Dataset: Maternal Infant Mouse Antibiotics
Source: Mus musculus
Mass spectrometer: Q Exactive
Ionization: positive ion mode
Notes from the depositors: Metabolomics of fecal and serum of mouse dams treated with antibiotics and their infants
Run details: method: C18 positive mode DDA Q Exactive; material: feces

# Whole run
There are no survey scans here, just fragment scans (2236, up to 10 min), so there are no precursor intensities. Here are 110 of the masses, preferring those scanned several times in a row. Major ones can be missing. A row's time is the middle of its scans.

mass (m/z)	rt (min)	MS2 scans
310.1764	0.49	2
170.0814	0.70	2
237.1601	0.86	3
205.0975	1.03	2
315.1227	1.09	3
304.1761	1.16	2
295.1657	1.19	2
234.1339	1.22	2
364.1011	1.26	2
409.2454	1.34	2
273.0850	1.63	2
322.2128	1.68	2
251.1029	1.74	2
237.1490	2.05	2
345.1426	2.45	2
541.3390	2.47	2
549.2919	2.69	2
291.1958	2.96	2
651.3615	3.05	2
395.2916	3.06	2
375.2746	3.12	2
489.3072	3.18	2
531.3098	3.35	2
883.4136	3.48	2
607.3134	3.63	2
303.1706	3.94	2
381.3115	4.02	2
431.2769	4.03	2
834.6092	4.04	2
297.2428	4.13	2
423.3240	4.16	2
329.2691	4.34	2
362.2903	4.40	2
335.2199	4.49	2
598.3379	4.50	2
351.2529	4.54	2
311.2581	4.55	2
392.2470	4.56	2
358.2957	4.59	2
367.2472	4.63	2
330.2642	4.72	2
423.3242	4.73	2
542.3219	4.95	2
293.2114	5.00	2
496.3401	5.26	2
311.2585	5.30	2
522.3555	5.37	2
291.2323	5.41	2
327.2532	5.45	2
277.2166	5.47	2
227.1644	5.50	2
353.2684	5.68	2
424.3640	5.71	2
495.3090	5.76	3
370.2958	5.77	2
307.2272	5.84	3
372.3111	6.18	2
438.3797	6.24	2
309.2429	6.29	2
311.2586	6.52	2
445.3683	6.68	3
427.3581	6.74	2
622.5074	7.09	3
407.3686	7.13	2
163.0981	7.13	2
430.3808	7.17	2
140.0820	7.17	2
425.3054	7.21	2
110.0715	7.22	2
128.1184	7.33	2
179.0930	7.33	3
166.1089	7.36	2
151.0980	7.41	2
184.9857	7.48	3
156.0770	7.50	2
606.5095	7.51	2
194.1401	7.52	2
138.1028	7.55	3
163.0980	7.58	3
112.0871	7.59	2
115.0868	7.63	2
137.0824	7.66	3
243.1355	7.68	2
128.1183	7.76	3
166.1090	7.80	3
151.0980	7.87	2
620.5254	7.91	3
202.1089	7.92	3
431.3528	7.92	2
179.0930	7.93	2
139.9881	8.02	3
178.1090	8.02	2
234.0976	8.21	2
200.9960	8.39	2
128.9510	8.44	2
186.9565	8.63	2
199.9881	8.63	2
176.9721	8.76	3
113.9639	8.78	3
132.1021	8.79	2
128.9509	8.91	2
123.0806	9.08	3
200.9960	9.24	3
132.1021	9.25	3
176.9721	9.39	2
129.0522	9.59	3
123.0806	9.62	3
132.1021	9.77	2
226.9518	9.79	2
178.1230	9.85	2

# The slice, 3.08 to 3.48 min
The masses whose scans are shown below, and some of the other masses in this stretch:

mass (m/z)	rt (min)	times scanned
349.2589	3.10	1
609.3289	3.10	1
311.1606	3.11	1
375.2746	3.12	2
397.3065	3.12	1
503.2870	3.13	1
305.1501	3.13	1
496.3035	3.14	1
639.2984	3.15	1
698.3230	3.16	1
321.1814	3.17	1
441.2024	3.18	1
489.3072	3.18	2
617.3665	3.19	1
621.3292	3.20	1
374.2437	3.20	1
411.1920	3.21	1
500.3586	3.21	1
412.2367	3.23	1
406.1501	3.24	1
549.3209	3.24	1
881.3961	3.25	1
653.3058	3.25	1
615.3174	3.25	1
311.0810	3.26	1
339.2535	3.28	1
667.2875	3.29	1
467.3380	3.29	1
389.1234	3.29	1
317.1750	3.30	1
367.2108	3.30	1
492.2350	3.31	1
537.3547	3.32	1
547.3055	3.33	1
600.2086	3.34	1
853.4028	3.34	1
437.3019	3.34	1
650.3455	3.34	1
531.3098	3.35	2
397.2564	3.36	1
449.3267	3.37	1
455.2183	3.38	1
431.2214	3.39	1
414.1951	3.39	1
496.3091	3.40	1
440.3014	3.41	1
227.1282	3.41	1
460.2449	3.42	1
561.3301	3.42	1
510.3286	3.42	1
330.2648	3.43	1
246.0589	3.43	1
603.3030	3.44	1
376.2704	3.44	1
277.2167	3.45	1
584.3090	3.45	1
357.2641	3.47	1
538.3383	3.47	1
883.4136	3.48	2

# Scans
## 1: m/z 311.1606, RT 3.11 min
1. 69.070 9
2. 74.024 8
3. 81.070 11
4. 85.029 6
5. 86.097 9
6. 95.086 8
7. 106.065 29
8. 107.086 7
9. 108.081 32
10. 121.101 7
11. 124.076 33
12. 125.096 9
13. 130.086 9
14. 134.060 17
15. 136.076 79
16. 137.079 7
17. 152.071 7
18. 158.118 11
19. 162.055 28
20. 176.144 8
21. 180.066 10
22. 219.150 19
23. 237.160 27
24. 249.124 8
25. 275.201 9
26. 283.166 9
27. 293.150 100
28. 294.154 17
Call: Best ion formula, uncertain: C15H23N2O5+.
Assigned peaks:
- 69.070 C5H9+
- 74.024 C2H4NO2+
- 81.070 C6H9+
- 85.029 C4H5O2+
- 86.097 C5H12N+
- 95.086 C7H11+
- 106.065 C7H8N+
- 107.086 C8H11+
- 108.081 C7H10N+
- 124.076 C7H10NO+
- 125.096 C8H13O+
- 130.086 C6H12NO2+
- 134.060 C8H8NO+
- 136.076 C8H10NO+
- 152.071 C8H10NO2+
- 158.118 C8H16NO2+
- 162.055 C9H8NO2+
- 176.144 C12H18N+
- 180.066 C9H10NO3+
- 219.150 C13H19N2O+
- 237.160 C13H21N2O2+
- 249.124 C13H17N2O3+
- 283.166 C14H23N2O4+
- 293.150 C15H21N2O4+

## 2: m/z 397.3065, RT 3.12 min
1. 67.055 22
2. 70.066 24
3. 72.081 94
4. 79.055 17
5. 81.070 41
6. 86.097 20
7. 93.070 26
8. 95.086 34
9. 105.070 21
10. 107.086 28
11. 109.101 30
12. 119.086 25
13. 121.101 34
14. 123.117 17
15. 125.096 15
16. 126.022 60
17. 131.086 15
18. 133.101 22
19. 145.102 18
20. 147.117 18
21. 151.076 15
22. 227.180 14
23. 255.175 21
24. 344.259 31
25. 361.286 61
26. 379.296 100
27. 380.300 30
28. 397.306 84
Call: Ion formula C22H41N2O4+; adduct and structure open. Possibly formed in the source.
Assigned peaks:
- 67.055 C5H7+
- 70.066 C4H8N+
- 72.081 C4H10N+
- 79.055 C6H7+
- 81.070 C6H9+
- 86.097 C5H12N+
- 93.070 C7H9+
- 95.086 C7H11+
- 105.070 C8H9+
- 107.086 C8H11+
- 109.101 C8H13+
- 119.086 C9H11+
- 123.117 C9H15+
- 125.096 C8H13O+
- 131.086 C10H11+
- 145.102 C11H13+
- 147.117 C11H15+
- 151.076 C9H11O2+
- 344.259 C22H34NO2+
- 361.286 C22H37N2O2+
- 379.296 C22H39N2O3+
- 397.306 C22H41N2O4+ (precursor)

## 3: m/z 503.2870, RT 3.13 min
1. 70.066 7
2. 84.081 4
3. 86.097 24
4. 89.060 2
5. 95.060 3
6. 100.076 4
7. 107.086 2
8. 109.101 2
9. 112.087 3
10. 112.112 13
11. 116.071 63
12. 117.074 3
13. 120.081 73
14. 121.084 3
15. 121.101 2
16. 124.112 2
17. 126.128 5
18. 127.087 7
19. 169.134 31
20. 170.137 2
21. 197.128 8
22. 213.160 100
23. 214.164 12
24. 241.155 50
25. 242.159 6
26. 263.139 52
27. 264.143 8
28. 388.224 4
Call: Ion formula C26H39N4O6+; adduct and structure open.
Assigned peaks:
- 70.066 C4H8N+
- 84.081 C5H10N+
- 86.097 C5H12N+
- 100.076 C5H10NO+
- 112.112 C7H14N+
- 116.071 C5H10NO2+
- 120.081 C8H10N+
- 126.128 C8H16N+
- 127.087 C6H11N2O+
- 169.134 C9H17N2O+
- 197.128 C10H17N2O2+
- 213.160 C11H21N2O2+
- 241.155 C12H21N2O3+
- 263.139 C14H19N2O3+
- 388.224 C21H30N3O4+

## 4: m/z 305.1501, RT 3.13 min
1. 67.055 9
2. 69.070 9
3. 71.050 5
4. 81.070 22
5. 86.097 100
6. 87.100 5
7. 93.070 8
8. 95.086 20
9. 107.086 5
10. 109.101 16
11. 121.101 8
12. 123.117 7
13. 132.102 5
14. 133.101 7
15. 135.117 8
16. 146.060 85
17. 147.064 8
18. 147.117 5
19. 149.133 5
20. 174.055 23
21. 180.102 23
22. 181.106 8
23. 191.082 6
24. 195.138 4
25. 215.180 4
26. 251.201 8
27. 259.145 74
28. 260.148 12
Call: Ion C16H21N2O4+, likely [M+H]+ of C16H20N2O4; structure open. Class: Carboxylic acids and derivatives.
Assigned peaks:
- 67.055 C5H7+
- 69.070 C5H9+
- 71.050 C4H7O+
- 81.070 C6H9+
- 86.097 C5H12N+
- 93.070 C7H9+
- 95.086 C7H11+
- 107.086 C8H11+
- 109.101 C8H13+
- 123.117 C9H15+
- 132.102 C6H14NO2+
- 146.060 C9H8NO+
- 147.117 C11H15+
- 149.133 C11H17+
- 174.055 C10H8NO2+
- 180.102 C10H14NO2+
- 191.082 C10H11N2O2+
- 195.138 C12H19O2+
- 259.145 C15H19N2O2+
Possible structures for C16H20N2O4 [M+H]+ (probability):
- CCC(C)C(NC(=O)CC1C(=O)Nc2ccccc21)C(=O)O (in silico), p=0.12
- none of these, p=0.88

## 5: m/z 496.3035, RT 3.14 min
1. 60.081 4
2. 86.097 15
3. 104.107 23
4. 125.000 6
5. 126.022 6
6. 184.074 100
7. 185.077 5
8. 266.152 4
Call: Lipid PC 15:0 (C23H46NO8P, [M+H]+); chains and positions are not fixed.
Assigned peaks:
- 86.097 C5H12N+
- 104.107 C5H14NO+
- 125.000 C2H6O4P+
- 184.074 C5H15NO4P+

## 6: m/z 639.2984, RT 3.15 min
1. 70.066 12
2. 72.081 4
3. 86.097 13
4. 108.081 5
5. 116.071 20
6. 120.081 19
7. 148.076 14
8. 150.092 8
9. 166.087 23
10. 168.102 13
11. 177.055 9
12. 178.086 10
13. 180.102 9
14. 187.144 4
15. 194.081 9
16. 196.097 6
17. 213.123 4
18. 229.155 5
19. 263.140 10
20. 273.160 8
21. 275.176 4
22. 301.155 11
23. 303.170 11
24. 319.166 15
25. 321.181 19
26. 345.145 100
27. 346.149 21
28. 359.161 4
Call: Low-mass fragments fit 168.102 C9H14NO2+, 166.087 C9H12NO2+, 150.092 C9H12NO+, 120.081 C8H10N+, 116.071 C5H10NO2+, 86.097 C5H12N+, 70.066 C4H8N+.

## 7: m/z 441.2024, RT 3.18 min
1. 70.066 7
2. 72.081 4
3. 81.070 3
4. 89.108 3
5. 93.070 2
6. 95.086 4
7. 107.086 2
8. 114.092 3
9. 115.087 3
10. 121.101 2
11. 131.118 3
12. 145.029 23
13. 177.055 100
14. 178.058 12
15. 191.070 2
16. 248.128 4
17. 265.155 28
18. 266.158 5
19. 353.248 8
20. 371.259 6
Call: C24H28N2O6, [M+H]+: Diferuloyl putrescine or an isomer (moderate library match). COc1cc(C=CC(=O)NCCCCNC(=O)C=Cc2ccc(O)c(OC)c2)ccc1O. (Benzenoids > Phenols).
Assigned peaks:
- 115.087 C5H11N2O+
- 145.029 C9H5O2+
- 177.055 C10H9O3+
- 248.128 C14H18NO3+
- 265.155 C14H21N2O3+

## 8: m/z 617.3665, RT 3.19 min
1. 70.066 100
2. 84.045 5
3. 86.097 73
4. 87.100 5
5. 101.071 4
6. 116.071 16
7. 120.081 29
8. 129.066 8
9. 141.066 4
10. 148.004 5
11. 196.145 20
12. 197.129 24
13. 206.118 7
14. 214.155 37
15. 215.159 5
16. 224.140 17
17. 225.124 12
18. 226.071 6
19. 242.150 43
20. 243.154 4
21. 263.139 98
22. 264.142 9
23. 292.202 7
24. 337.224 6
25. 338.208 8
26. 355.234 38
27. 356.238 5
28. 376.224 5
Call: Ion C31H49N6O7+, likely [M+H]+ of C31H48N6O7; structure open. Class: Polypeptides.
Assigned peaks:
- 70.066 C4H8N+
- 84.045 C4H6NO+
- 86.097 C5H12N+
- 101.071 C4H9N2O+
- 116.071 C5H10NO2+
- 120.081 C8H10N+
- 129.066 C5H9N2O2+
- 141.066 C6H9N2O2+
- 196.145 C10H18N3O+
- 197.129 C10H17N2O2+
- 206.118 C12H16NO2+
- 214.155 C10H20N3O2+
- 224.140 C11H18N3O2+
- 225.124 C11H17N2O3+
- 226.071 C10H12NO5+
- 242.150 C11H20N3O3+
- 263.139 C14H19N2O3+
- 292.202 C16H26N3O2+
- 337.224 C17H29N4O3+
- 338.208 C17H28N3O4+
- 355.234 C17H31N4O4+
- 376.224 C20H30N3O4+

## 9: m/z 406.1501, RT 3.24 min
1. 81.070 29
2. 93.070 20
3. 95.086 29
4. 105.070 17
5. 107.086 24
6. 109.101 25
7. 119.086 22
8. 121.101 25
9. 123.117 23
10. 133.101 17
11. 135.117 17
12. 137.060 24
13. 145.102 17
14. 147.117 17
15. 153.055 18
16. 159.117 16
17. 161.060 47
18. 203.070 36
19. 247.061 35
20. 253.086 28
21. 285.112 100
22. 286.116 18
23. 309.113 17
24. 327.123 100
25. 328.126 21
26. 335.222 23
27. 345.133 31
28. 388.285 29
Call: Ion C20H24NO8+, likely [M+NH4]+ of C20H20O8; structure open.
Assigned peaks:
- 81.070 C6H9+
- 93.070 C7H9+
- 95.086 C7H11+
- 105.070 C8H9+
- 107.086 C8H11+
- 109.101 C8H13+
- 119.086 C9H11+
- 123.117 C9H15+
- 137.060 C8H9O2+
- 145.102 C11H13+
- 147.117 C11H15+
- 153.055 C8H9O3+
- 159.117 C12H15+
- 161.060 C10H9O2+
- 203.070 C12H11O3+
- 247.061 C13H11O5+
- 253.086 C16H13O3+
- 285.112 C17H17O4+
- 309.113 C19H17O4+
- 327.123 C19H19O5+
- 345.133 C19H21O6+
Possible structures for C20H20O8 [M+NH4]+ (probability):
- COc1cc(C2OC(O)C3C(c4ccc(O)c(OC)c4)OC(=O)C23)ccc1O, p=0.26
- none of these, p=0.74

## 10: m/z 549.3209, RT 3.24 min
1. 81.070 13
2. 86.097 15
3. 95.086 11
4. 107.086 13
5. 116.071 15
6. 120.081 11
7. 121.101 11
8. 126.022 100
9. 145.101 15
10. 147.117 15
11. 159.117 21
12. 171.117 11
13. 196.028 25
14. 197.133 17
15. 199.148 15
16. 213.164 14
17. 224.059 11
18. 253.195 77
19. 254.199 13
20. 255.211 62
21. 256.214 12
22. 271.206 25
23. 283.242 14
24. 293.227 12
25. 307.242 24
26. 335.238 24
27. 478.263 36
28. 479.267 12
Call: Ion C26H49N2O8S+, likely [M+NH4]+ of C26H45NO8S; structure open. Class: Steroids and steroid derivatives.
Assigned peaks:
- 81.070 C6H9+
- 86.097 C5H12N+
- 95.086 C7H11+
- 107.086 C8H11+
- 116.071 C5H10NO2+
- 120.081 C8H10N+
- 126.022 C2H8NO3S+
- 145.101 C11H13+
- 147.117 C11H15+
- 159.117 C12H15+
- 171.117 C13H15+
- 196.028 C5H10NO5S+
- 197.133 C15H17+
- 199.148 C15H19+
- 213.164 C16H21+
- 224.059 C7H14NO5S+
- 253.195 C19H25+
- 255.211 C19H27+
- 271.206 C19H27O+
- 283.242 C21H31+
- 478.263 C26H40NO5S+

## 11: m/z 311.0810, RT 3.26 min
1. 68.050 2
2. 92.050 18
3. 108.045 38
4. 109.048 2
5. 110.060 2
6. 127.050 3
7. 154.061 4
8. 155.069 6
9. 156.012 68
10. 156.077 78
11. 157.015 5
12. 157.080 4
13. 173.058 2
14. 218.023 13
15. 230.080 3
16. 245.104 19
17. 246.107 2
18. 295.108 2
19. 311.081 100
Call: [M+H]+ of Sulfadimethoxine (C12H14N4O4S); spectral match. COc1cc(NS(=O)(=O)c2ccc(N)cc2)nc(OC)n1 The spectrum does not separate it from Sulfadoxine (COc1ncnc(NS(=O)(=O)c2ccc(N)cc2)c1OC). Belongs to Benzenoids / Benzene and substituted derivatives.
Assigned peaks:
- 92.050 C6H6N+
- 108.045 C6H6NO+
- 110.060 C6H8NO+
- 127.050 C5H7N2O2+
- 154.061 C6H8N3O2+
- 156.012 C6H6NO2S+
- 156.077 C6H10N3O2+
- 218.023 C6H8N3O4S+
- 245.104 C12H13N4O2+
- 311.081 C12H15N4O4S+ (precursor)

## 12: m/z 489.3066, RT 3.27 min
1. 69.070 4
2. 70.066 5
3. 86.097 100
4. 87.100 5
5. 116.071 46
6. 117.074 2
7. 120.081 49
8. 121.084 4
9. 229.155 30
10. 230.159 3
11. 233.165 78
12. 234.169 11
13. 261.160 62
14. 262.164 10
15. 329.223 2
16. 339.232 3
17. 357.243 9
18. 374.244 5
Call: Ion C26H41N4O5+, likely [M+H]+ of C26H40N4O5; structure open. Class: Polypeptides.
Assigned peaks:
- 70.066 C4H8N+
- 86.097 C5H12N+
- 116.071 C5H10NO2+
- 120.081 C8H10N+
- 229.155 C11H21N2O3+
- 233.165 C14H21N2O+
- 261.160 C15H21N2O2+
- 357.243 C23H33O3+
- 374.244 C21H32N3O3+
Possible structures for C26H40N4O5 [M+H]+ (probability):
- CCC(C)C(N)C(=O)NC(Cc1ccccc1)C(=O)NC(C(=O)N1CCCC1C(=O)O)C(C)CC (in silico), p=0.09
- CCC(C)C(N)C(=O)NC(Cc1ccccc1)C(=O)NC(CC(C)C)C(=O)N1CCCC1C(=O)O (in silico), p=0.03
- CCC(C)C(NC(=O)C(Cc1ccccc1)NC(=O)C(N)CC(C)C)C(=O)N1CCCC1C(=O)O (in silico), p=0.03
- none of these, p=0.85

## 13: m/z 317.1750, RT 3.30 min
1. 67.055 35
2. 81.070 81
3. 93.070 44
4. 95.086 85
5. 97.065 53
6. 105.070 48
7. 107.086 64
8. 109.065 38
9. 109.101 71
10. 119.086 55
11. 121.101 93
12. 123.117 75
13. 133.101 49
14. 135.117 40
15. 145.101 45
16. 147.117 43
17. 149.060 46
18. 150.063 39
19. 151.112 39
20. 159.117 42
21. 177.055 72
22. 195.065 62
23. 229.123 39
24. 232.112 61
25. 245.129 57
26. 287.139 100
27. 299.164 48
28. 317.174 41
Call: Ion C19H25O4+, likely [M+H]+ of C19H24O4; structure open.
Assigned peaks:
- 67.055 C5H7+
- 81.070 C6H9+
- 93.070 C7H9+
- 95.086 C7H11+
- 97.065 C6H9O+
- 105.070 C8H9+
- 107.086 C8H11+
- 109.065 C7H9O+
- 109.101 C8H13+
- 119.086 C9H11+
- 123.117 C9H15+
- 145.101 C11H13+
- 147.117 C11H15+
- 149.060 C9H9O2+
- 151.112 C10H15O+
- 159.117 C12H15+
- 177.055 C10H9O3+
- 195.065 C10H11O4+
- 229.123 C15H17O2+
- 299.164 C19H23O3+
- 317.174 C19H25O4+ (precursor)
Possible structures for C19H24O4 [M+H]+ (probability):
- CC1=CC2c3c(O)cc(CCC(=O)O)cc3OC(C)(C)C2CC1, p=0.24
- none of these, p=0.76

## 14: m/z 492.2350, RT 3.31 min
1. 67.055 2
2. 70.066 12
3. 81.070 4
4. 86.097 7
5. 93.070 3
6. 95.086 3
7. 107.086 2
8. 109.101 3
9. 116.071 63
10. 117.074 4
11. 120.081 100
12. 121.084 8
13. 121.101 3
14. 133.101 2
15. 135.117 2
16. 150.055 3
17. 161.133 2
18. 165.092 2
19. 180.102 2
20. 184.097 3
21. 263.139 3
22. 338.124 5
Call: Ion C24H34N3O8+, likely [M+H]+ of C24H33N3O8; structure open. Class: Carboxylic acids and derivatives.
Assigned peaks:
- 70.066 C4H8N+
- 86.097 C5H12N+
- 116.071 C5H10NO2+
- 120.081 C8H10N+
- 338.124 C16H20NO7+

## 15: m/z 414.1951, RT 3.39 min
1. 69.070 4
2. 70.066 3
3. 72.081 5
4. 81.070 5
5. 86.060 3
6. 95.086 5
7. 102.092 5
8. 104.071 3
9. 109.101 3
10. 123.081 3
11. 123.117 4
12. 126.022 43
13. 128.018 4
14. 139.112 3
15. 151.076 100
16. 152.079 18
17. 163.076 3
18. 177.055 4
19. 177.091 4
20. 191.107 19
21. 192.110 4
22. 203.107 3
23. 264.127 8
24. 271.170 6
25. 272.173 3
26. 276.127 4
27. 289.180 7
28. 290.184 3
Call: Ion C20H32NO6S+, likely [M+H]+ of C20H31NO6S; structure open. Class: Benzopyrans.
Assigned peaks:
- 72.081 C4H10N+
- 81.070 C6H9+
- 95.086 C7H11+
- 102.092 C5H12NO+
- 123.117 C9H15+
- 126.022 C2H8NO3S+
- 151.076 C9H11O2+
- 177.091 C11H13O2+
- 191.107 C12H15O2+
- 264.127 C11H22NO4S+
- 271.170 C18H23O2+
- 289.180 C18H25O3+
Possible structures for C20H31NO6S [M+H]+ (probability):
- Cc1c(O)cc2c(c1C)OC(C)(CCCC(C)C(=O)NCCS(=O)(=O)O)CC2 (in silico), p=0.21
- none of these, p=0.79

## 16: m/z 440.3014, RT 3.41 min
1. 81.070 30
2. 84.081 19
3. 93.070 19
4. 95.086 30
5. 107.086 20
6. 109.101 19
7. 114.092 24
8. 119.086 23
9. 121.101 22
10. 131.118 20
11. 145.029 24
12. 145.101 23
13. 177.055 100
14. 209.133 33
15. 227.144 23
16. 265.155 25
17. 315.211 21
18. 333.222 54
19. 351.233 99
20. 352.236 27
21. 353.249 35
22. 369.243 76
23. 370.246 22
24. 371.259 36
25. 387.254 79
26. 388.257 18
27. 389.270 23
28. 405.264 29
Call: Ion formula C24H42NO6+; adduct and structure open. Class: Steroids and steroid derivatives.
Assigned peaks:
- 81.070 C6H9+
- 93.070 C7H9+
- 95.086 C7H11+
- 107.086 C8H11+
- 109.101 C8H13+
- 119.086 C9H11+
- 145.029 C9H5O2+
- 145.101 C11H13+
- 177.055 C10H9O3+
- 209.133 C16H17+
- 227.144 C16H19O+
- 351.233 C24H31O2+
- 369.243 C24H33O3+
- 387.254 C24H35O4+
- 405.264 C24H37O5+

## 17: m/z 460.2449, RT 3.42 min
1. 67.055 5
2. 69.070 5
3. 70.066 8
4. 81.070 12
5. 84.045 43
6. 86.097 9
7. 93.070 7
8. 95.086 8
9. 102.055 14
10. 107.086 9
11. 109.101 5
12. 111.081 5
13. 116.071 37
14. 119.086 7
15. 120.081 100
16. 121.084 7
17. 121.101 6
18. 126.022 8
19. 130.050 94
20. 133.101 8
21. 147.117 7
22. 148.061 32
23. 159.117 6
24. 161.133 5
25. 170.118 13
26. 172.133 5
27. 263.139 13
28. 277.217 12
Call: Ion C24H34N3O6+, likely [M+H]+ of C24H33N3O6; structure open.
Assigned peaks:
- 67.055 C5H7+
- 69.070 C5H9+
- 70.066 C4H8N+
- 81.070 C6H9+
- 84.045 C4H6NO+
- 86.097 C5H12N+
- 93.070 C7H9+
- 95.086 C7H11+
- 102.055 C4H8NO2+
- 107.086 C8H11+
- 109.101 C8H13+
- 111.081 C7H11O+
- 116.071 C5H10NO2+
- 119.086 C9H11+
- 120.081 C8H10N+
- 130.050 C5H8NO3+
- 147.117 C11H15+
- 148.061 C5H10NO4+
- 159.117 C12H15+
- 161.133 C12H17+
- 170.118 C9H16NO2+
- 172.133 C9H18NO2+
- 263.139 C14H19N2O3+
- 277.217 C18H29O2+

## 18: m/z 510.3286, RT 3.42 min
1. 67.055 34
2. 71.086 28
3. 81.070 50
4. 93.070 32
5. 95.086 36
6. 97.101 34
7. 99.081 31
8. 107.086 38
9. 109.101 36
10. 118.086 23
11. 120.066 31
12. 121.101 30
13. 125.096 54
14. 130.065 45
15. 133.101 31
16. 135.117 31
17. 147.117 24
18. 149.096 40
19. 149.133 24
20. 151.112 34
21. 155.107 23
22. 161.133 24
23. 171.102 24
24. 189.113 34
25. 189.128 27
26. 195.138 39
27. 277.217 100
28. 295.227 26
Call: Ion formula C24H48NO10+; adduct and structure open.
Assigned peaks:
- 67.055 C5H7+
- 71.086 C5H11+
- 81.070 C6H9+
- 93.070 C7H9+
- 95.086 C7H11+
- 97.101 C7H13+
- 99.081 C6H11O+
- 107.086 C8H11+
- 109.101 C8H13+
- 125.096 C8H13O+
- 147.117 C11H15+
- 149.096 C10H13O+
- 149.133 C11H17+
- 151.112 C10H15O+
- 155.107 C9H15O2+
- 161.133 C12H17+
- 171.102 C9H15O3+
- 189.113 C9H17O4+
- 189.128 C13H17O+
- 195.138 C12H19O2+
- 277.217 C18H29O2+

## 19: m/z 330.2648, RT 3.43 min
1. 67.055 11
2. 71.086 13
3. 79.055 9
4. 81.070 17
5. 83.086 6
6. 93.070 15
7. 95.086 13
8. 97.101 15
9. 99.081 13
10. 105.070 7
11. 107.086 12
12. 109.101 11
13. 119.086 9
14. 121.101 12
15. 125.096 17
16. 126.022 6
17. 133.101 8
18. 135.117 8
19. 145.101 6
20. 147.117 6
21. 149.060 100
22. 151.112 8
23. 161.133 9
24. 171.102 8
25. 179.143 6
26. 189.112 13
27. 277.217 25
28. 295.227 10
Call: Ion formula C18H36NO4+; adduct and structure open.
Assigned peaks:
- 67.055 C5H7+
- 71.086 C5H11+
- 79.055 C6H7+
- 81.070 C6H9+
- 83.086 C6H11+
- 93.070 C7H9+
- 95.086 C7H11+
- 97.101 C7H13+
- 99.081 C6H11O+
- 105.070 C8H9+
- 107.086 C8H11+
- 109.101 C8H13+
- 119.086 C9H11+
- 125.096 C8H13O+
- 145.101 C11H13+
- 147.117 C11H15+
- 149.060 C9H9O2+
- 151.112 C10H15O+
- 161.133 C12H17+
- 171.102 C9H15O3+
- 179.143 C12H19O+
- 189.112 C9H17O4+
- 277.217 C18H29O2+
- 295.227 C18H31O3+

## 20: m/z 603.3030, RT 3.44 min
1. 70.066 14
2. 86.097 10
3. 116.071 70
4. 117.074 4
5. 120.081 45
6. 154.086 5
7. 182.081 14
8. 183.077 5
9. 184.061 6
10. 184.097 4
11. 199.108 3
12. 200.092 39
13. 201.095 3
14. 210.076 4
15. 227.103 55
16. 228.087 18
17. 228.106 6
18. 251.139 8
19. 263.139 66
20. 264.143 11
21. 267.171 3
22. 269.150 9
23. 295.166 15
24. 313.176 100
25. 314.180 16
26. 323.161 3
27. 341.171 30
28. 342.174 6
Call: Ion C30H43N4O9+, likely [M+H]+ of C30H42N4O9; structure open.
Assigned peaks:
- 70.066 C4H8N+
- 86.097 C5H12N+
- 116.071 C5H10NO2+
- 120.081 C8H10N+
- 154.086 C8H12NO2+
- 182.081 C9H12NO3+
- 183.077 C8H11N2O3+
- 184.061 C8H10NO4+
- 184.097 C9H14NO3+
- 200.092 C9H14NO4+
- 210.076 C10H12NO4+
- 227.103 C10H15N2O4+
- 228.087 C10H14NO5+
- 251.139 C13H19N2O3+
- 263.139 C14H19N2O3+
- 269.150 C13H21N2O4+
- 295.166 C15H23N2O4+
- 313.176 C15H25N2O5+
- 341.171 C16H25N2O6+

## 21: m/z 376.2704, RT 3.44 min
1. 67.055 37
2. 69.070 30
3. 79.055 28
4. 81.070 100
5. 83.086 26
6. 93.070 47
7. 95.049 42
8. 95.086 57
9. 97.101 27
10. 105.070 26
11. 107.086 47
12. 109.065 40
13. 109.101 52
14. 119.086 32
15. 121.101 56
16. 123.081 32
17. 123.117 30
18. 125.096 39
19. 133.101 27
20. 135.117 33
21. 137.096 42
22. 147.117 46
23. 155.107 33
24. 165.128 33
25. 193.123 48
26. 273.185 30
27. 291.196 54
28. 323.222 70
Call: Ion formula C19H38NO6+; adduct and structure open.
Assigned peaks:
- 67.055 C5H7+
- 69.070 C5H9+
- 79.055 C6H7+
- 81.070 C6H9+
- 83.086 C6H11+
- 93.070 C7H9+
- 95.049 C6H7O+
- 95.086 C7H11+
- 97.101 C7H13+
- 105.070 C8H9+
- 107.086 C8H11+
- 109.065 C7H9O+
- 109.101 C8H13+
- 119.086 C9H11+
- 123.081 C8H11O+
- 123.117 C9H15+
- 125.096 C8H13O+
- 137.096 C9H13O+
- 147.117 C11H15+
- 155.107 C9H15O2+
- 165.128 C11H17O+
- 193.123 C12H17O2+
- 273.185 C18H25O2+
- 291.196 C18H27O3+
- 323.222 C19H31O4+

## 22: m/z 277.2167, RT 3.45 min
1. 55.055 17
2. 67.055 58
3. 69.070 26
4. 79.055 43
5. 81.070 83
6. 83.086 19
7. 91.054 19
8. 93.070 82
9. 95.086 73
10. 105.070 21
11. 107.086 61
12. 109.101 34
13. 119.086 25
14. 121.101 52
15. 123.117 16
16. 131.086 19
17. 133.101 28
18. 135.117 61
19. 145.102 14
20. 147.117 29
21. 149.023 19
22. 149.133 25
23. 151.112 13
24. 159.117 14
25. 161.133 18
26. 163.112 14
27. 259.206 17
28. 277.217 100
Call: Ion formula C18H29O2+; adduct and structure open.
Assigned peaks:
- 55.055 C4H7+
- 67.055 C5H7+
- 69.070 C5H9+
- 79.055 C6H7+
- 81.070 C6H9+
- 83.086 C6H11+
- 91.054 C7H7+
- 93.070 C7H9+
- 95.086 C7H11+
- 105.070 C8H9+
- 107.086 C8H11+
- 109.101 C8H13+
- 119.086 C9H11+
- 123.117 C9H15+
- 131.086 C10H11+
- 145.102 C11H13+
- 147.117 C11H15+
- 149.133 C11H17+
- 151.112 C10H15O+
- 159.117 C12H15+
- 161.133 C12H17+
- 163.112 C11H15O+
- 259.206 C18H27O+
- 277.217 C18H29O2+ (precursor)

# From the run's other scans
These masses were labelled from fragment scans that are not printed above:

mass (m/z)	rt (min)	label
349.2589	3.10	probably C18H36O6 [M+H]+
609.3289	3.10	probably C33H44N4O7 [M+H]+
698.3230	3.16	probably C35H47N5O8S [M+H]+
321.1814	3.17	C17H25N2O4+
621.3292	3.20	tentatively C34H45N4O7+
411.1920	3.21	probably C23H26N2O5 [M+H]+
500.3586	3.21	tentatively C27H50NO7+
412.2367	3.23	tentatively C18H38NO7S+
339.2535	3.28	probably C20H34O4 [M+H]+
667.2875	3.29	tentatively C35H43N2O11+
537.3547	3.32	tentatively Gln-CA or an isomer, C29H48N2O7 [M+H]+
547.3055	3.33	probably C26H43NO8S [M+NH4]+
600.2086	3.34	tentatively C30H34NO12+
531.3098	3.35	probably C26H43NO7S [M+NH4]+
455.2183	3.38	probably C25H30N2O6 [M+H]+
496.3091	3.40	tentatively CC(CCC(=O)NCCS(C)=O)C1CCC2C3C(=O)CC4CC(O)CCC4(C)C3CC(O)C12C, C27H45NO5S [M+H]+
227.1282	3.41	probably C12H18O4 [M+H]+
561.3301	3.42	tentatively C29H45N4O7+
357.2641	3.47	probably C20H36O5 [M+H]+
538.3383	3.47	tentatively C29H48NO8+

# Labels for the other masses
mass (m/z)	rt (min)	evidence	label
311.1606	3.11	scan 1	tentatively C15H23N2O5+
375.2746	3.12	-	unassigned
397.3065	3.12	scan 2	C22H41N2O4+
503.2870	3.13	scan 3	C26H39N4O6+
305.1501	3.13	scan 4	probably C16H20N2O4 [M+H]+
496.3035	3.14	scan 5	PC 15:0, C23H46NO8P [M+H]+
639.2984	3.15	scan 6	unassigned
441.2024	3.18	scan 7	tentatively Diferuloyl putrescine or an isomer, C24H28N2O6 [M+H]+
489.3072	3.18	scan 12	probably C26H40N4O5 [M+H]+
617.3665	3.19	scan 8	probably C31H48N6O7 [M+H]+
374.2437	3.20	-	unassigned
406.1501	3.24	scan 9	probably C20H20O8 [M+NH4]+
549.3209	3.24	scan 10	probably C26H45NO8S [M+NH4]+
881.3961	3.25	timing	probably [2M+H]+ of the molecule that gives 441.2024 (tentatively Diferuloyl putrescine or an isomer)
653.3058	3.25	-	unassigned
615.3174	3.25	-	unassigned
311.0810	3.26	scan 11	putatively Sulfadimethoxine or an isomer, C12H14N4O4S [M+H]+, often an added standard
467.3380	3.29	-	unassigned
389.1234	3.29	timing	probably [M+H]+ of the molecule that gives 406.1501 (C20H20O8)
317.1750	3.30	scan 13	probably C19H24O4 [M+H]+
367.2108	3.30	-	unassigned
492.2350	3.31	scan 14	probably C24H33N3O8 [M+H]+
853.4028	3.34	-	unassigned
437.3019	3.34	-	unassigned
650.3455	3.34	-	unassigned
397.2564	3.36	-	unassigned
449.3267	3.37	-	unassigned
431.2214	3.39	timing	probably [M+NH4]+ of the molecule that gives 414.1951 (C20H31NO6S)
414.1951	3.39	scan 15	probably C20H31NO6S [M+H]+
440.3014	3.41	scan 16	C24H42NO6+
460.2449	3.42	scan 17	probably C24H33N3O6 [M+H]+
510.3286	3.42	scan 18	C24H48NO10+
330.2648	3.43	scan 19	C18H36NO4+
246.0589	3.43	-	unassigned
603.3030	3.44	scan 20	probably C30H42N4O9 [M+H]+
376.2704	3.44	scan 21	C19H38NO6+
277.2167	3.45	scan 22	C18H29O2+
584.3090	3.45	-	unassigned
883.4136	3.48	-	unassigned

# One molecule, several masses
- At 3.18 min, 2 masses probably come from one molecule, tentatively Diferuloyl putrescine or an isomer (C24H28N2O6): 441.2024 [M+H]+ and 881.3961 [2M+H]+.
- At 3.24 min, 2 masses probably come from one molecule, C20H20O8: 406.1501 [M+NH4]+ and 389.1234 [M+H]+.
- At 3.39 min, 2 masses probably come from one molecule, C20H31NO6S: 414.1951 [M+H]+ and 431.2214 [M+NH4]+.